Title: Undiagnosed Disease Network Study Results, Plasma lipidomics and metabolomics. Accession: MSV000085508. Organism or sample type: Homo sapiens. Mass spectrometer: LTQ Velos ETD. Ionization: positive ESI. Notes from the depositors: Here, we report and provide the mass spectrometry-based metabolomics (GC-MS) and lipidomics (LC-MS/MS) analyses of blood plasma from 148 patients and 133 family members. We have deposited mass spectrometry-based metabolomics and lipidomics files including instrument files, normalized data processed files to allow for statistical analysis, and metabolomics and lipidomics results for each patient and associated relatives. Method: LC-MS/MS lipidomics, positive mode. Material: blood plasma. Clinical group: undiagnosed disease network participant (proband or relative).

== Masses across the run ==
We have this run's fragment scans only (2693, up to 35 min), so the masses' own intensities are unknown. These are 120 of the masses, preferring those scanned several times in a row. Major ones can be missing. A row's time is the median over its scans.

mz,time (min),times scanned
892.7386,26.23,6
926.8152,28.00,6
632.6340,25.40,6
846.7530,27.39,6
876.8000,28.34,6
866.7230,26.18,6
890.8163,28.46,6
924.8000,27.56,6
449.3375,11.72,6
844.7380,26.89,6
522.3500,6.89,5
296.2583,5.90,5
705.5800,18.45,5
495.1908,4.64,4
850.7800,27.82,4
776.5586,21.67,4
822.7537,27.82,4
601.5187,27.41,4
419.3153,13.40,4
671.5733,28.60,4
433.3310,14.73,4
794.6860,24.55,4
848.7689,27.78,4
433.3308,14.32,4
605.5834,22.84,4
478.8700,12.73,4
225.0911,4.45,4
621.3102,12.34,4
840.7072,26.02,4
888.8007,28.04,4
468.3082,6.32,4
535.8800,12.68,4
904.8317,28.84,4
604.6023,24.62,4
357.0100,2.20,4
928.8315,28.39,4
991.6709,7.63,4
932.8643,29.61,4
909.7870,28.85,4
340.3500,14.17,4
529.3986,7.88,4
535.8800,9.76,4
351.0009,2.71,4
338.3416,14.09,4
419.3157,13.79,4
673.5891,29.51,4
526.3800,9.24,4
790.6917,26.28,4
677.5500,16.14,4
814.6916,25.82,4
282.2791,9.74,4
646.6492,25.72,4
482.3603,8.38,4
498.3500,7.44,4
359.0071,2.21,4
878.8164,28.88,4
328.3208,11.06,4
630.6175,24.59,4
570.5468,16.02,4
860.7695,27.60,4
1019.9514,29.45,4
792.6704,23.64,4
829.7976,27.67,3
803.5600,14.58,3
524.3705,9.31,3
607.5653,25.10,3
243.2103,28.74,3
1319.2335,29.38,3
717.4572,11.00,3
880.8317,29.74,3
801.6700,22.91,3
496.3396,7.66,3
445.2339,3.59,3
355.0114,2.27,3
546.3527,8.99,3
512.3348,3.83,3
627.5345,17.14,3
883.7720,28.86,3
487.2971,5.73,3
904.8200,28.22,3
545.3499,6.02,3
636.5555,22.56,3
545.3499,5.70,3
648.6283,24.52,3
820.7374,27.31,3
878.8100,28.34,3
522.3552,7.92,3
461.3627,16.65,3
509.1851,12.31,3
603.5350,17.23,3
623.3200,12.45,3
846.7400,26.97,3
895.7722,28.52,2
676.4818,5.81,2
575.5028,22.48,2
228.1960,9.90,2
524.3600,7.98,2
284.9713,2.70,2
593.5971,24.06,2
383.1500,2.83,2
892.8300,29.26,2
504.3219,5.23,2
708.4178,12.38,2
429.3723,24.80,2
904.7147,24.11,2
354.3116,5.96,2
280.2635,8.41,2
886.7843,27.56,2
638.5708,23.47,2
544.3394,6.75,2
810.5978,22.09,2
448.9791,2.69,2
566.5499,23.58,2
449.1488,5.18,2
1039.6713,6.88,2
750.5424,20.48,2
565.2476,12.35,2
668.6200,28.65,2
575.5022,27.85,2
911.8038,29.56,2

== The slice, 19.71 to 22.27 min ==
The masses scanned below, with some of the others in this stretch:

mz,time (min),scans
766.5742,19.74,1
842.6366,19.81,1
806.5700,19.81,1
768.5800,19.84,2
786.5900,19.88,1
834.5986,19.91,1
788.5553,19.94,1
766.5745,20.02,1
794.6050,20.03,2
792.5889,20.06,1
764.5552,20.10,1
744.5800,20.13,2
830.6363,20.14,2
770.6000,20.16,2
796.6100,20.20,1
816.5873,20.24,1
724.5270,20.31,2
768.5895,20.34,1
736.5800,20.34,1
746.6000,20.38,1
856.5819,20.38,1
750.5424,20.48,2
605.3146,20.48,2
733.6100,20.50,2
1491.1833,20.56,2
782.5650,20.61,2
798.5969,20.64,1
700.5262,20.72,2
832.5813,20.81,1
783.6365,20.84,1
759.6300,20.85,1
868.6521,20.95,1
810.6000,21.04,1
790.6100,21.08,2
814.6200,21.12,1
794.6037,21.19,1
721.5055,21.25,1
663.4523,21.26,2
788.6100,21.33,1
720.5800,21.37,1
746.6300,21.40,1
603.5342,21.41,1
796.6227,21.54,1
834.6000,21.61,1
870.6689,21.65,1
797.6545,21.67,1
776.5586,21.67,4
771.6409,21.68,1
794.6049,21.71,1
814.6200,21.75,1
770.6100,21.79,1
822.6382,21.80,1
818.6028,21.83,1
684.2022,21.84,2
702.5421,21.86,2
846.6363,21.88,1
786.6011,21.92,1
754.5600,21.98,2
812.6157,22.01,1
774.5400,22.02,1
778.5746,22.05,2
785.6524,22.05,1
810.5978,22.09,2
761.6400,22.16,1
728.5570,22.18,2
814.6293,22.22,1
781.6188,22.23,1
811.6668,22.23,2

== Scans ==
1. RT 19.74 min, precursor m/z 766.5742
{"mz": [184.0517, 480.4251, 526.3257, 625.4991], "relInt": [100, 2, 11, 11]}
Tentative composition C44H81NO7P+.

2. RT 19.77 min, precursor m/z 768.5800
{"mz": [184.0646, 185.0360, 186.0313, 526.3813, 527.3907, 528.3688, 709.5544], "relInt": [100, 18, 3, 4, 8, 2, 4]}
Tentative composition C44H81NO7P+. What was isolated is the M+2 isotope of that ion.

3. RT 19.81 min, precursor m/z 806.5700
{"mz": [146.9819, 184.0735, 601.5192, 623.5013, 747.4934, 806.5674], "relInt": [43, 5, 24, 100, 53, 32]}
Likely the lipid PC 36:3 (C44H82NO8P, [M+Na]+).
Peaks:
- 146.9819 C2H5NaO4P+
- 601.5192 C39H69O4+
- 747.4934 C41H73NaO8P+ (C3H9N lost)
- 806.5674 C44H82NNaO8P+ (precursor)

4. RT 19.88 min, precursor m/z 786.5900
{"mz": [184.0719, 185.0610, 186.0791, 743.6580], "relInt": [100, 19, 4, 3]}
Tentative composition C44H83NO8P+. What was isolated is the M+2 isotope of that ion.

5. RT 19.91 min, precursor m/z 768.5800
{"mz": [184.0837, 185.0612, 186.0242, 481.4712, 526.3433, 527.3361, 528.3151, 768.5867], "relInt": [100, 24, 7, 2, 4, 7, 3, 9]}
Tentative composition C44H81NO7P+. What was isolated is the M+2 isotope of that ion.

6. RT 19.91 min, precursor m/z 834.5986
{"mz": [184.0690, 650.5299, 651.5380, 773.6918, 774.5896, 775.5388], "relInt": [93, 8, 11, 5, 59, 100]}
Tentative composition C48H85NO8P+.

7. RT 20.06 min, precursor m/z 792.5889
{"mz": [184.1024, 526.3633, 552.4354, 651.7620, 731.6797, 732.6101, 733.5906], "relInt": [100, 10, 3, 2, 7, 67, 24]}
Tentative composition C46H83NO7P+.

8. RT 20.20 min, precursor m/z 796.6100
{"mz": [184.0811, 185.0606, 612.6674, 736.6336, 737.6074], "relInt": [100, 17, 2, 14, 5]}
Tentative composition C46H85NO7P+. What was isolated is the M+2 isotope of that ion.

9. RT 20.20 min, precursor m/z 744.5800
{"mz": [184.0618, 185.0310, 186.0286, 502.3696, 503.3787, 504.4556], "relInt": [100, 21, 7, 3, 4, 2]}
Tentative composition C42H81NO7P+. What was isolated is the M+2 isotope of that ion.

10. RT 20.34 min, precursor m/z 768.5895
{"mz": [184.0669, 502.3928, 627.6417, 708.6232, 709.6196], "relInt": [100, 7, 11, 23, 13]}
Tentative composition C44H83NO7P+. This scan alone may not settle the call. Some main peaks are unassigned, so the spectrum may be mixed.

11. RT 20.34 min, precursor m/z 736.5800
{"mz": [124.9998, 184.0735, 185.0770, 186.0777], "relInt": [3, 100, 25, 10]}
Tentatively the lipid PC O-32:0;O (C40H82NO8P, [M+H]+).
Peaks:
- 184.0735 C5H15NO4P+

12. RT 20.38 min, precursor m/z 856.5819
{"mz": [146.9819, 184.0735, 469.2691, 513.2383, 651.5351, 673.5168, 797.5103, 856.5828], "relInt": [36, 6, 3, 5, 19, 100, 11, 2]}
Tentatively the lipid PC 40:6 (C48H84NO8P, [M+Na]+).
Peaks:
- 146.9819 C2H5NaO4P+
- 513.2383 C27H39NaO6P+
- 651.5351 C43H71O4+
- 797.5103 C45H75NaO8P+ (C3H9N lost)
- 856.5828 C48H84NNaO8P+ (precursor)

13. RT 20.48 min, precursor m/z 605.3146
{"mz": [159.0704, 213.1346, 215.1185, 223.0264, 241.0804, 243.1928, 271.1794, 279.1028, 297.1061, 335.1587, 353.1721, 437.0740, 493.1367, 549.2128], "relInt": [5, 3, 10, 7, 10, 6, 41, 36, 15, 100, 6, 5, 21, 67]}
Composition C33H51O6P2+; not identified further. This scan alone may not settle the call.

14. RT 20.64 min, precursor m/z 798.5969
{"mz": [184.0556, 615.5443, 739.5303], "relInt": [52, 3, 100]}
Tentative composition C45H85NO8P+. This scan alone may not settle the call.

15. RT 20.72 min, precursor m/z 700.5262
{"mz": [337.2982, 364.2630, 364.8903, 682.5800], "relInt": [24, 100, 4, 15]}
Composition C39H75NO7P+; not identified further. Class: Glycerophospholipids. This scan alone may not settle the call.
Peaks:
- 364.2630 C25H34NO+

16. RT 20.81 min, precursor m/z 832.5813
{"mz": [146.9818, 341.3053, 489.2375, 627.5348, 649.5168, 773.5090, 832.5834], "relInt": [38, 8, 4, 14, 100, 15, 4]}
Tentatively the lipid PC 38:4 (C46H84NO8P, [M+Na]+).
Peaks:
- 146.9818 C2H5NaO4P+
- 341.3053 C21H41O3+
- 627.5348 C41H71O4+
- 773.5090 C43H75NaO8P+ (C3H9N lost)
- 832.5834 C46H84NNaO8P+ (precursor)

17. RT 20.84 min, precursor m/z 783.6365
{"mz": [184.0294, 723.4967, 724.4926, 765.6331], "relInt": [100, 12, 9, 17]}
Tentative composition C45H88N2O6P+. This scan alone may not settle the call.

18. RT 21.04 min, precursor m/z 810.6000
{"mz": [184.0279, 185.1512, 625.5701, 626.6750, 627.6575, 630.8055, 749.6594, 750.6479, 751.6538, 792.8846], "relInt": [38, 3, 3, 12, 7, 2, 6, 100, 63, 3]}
Tentative composition C46H85NO8P+. Some main peaks are unassigned, so the spectrum may be mixed.

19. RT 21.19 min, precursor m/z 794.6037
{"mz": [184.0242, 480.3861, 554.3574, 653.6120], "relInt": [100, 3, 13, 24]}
Tentative composition C46H85NO7P+.

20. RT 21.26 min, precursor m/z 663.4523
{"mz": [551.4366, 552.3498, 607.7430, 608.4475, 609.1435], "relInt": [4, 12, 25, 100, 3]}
Composition C42H64O4P+; not identified further. This scan alone may not settle the call. Some main peaks are unassigned, so the spectrum may be mixed.

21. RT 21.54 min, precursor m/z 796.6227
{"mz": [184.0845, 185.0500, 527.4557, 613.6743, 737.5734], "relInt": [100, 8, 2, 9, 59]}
Tentative composition C46H87NO7P+. This scan alone may not settle the call.

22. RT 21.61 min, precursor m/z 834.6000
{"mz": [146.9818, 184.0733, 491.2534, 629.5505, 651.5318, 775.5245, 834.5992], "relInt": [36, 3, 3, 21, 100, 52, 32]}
Tentative composition C46H86NNaO8P+. Class: Glycerophospholipids.
Peaks:
- 146.9818 C2H5NaO4P+
- 629.5505 C41H73O4+
- 775.5245 C43H77NaO8P+ (C3H9N lost)
- 834.5992 C46H86NNaO8P+ (precursor)

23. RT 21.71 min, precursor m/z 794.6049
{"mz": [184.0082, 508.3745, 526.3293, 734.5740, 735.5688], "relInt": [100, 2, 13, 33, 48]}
Tentatively the lipid PC O-36:2 (C44H86NO7P, [M+Na]+). This scan alone may not settle the call.

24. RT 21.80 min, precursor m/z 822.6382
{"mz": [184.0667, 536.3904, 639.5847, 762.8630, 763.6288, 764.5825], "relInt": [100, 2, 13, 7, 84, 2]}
Tentative composition C48H89NO7P+. This scan alone may not settle the call. Some main peaks are unassigned, so the spectrum may be mixed.

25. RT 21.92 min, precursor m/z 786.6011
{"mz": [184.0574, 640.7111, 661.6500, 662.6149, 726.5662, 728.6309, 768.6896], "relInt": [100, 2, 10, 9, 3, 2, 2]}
Tentative composition C44H85NO8P+.

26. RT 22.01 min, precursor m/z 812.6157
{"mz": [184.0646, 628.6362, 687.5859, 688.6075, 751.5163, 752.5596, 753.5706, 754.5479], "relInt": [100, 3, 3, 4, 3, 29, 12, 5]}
C46H87NO8P+; most likely C46H86NO8P as [M+H]+. No structure assigned. Class: Glycerophospholipids. This scan alone may not settle the call.
Peaks:
- 752.5596 C43H79NO7P+ (C3H8O lost)

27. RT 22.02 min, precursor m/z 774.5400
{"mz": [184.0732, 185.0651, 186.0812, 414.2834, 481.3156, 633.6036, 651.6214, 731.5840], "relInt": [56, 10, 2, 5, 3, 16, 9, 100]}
Tentative composition C45H77NO7P+. This scan alone may not settle the call. Some main peaks are unassigned, so the spectrum may be mixed.

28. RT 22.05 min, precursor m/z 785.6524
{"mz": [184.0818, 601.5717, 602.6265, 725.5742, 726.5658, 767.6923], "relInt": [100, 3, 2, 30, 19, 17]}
Tentative composition C45H90N2O6P+.

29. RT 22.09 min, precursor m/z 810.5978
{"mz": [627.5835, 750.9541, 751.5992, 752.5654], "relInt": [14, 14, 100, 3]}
Tentative composition C44H86NNaO8P+. This scan alone may not settle the call.
Peaks:
- 627.5835 C39H80O3P+ (C5H6NNaO5 lost)
- 751.5992 C43H85NaO6P+ (CHNO2 lost)

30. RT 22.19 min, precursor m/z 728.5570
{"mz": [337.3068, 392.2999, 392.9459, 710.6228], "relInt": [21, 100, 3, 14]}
Tentative composition C41H79NO7P+. This scan alone may not settle the call.

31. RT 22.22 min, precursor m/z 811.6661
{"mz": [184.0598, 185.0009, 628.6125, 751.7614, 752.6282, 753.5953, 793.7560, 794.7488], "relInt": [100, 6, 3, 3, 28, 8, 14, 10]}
Tentative composition C47H92N2O6P+. This scan alone may not settle the call.

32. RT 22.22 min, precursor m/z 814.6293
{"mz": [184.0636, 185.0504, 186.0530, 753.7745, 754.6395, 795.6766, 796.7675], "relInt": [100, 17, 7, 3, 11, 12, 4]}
Composition C46H89NO8P+; not identified further. This scan alone may not settle the call.

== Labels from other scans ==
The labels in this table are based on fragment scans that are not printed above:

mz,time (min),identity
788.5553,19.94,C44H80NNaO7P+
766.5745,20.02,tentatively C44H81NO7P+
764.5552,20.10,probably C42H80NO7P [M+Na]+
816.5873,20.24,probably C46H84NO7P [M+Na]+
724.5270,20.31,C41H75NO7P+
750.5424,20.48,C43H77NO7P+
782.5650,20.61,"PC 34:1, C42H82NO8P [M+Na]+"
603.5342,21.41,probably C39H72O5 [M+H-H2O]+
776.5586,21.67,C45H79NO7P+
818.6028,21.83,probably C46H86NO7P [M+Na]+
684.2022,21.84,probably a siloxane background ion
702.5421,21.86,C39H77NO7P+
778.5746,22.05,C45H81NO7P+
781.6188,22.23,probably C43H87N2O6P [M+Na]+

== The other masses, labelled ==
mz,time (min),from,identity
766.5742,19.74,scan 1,tentatively C44H81NO7P+
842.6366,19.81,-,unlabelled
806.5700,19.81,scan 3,"likely PC 36:3, C44H82NO8P [M+Na]+"
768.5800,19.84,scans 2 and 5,perhaps an isotope peak of C44H81NO7P+
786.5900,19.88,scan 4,perhaps an isotope peak of C44H83NO8P+
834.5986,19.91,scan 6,tentatively C48H85NO8P+
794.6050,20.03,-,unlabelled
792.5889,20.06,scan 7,tentatively C46H83NO7P+
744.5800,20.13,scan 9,perhaps an isotope peak of C42H81NO7P+
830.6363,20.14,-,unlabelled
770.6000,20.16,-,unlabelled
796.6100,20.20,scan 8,perhaps an isotope peak of C46H85NO7P+
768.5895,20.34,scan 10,tentatively C44H83NO7P+ (the spectrum may be mixed)
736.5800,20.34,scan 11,"tentatively PC O-32:0;O, C40H82NO8P [M+H]+"
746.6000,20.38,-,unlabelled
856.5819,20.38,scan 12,"tentatively PC 40:6, C48H84NO8P [M+Na]+"
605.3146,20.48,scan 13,probably C33H51O6P2+
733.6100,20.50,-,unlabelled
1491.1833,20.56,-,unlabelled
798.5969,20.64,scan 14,tentatively C45H85NO8P+
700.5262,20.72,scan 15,probably C39H75NO7P+
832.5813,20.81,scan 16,"tentatively PC 38:4, C46H84NO8P [M+Na]+"
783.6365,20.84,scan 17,tentatively C45H88N2O6P+
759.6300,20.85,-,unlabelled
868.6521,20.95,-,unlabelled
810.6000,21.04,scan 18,tentatively C46H85NO8P+ (the spectrum may be mixed)
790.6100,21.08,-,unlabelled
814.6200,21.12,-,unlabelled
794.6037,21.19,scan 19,tentatively C46H85NO7P+
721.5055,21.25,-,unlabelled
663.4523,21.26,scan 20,probably C42H64O4P+ (the spectrum may be mixed)
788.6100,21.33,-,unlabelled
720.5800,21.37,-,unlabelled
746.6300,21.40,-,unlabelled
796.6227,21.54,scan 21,tentatively C46H87NO7P+
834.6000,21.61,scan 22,tentatively C46H86NNaO8P+
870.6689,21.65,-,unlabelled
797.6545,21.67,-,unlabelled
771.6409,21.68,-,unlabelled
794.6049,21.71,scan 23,"tentatively PC O-36:2, C44H86NO7P [M+Na]+"
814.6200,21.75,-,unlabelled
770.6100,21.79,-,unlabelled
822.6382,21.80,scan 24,tentatively C48H89NO7P+ (the spectrum may be mixed)
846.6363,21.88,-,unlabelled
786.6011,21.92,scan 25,tentatively C44H85NO8P+
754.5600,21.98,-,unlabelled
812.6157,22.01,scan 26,probably C46H86NO8P [M+H]+
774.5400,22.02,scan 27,tentatively C45H77NO7P+ (the spectrum may be mixed)
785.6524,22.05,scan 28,tentatively C45H90N2O6P+
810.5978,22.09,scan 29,tentatively C44H86NNaO8P+
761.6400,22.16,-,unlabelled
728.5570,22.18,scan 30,tentatively C41H79NO7P+
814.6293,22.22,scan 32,probably C46H89NO8P+
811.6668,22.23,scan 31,tentatively C47H92N2O6P+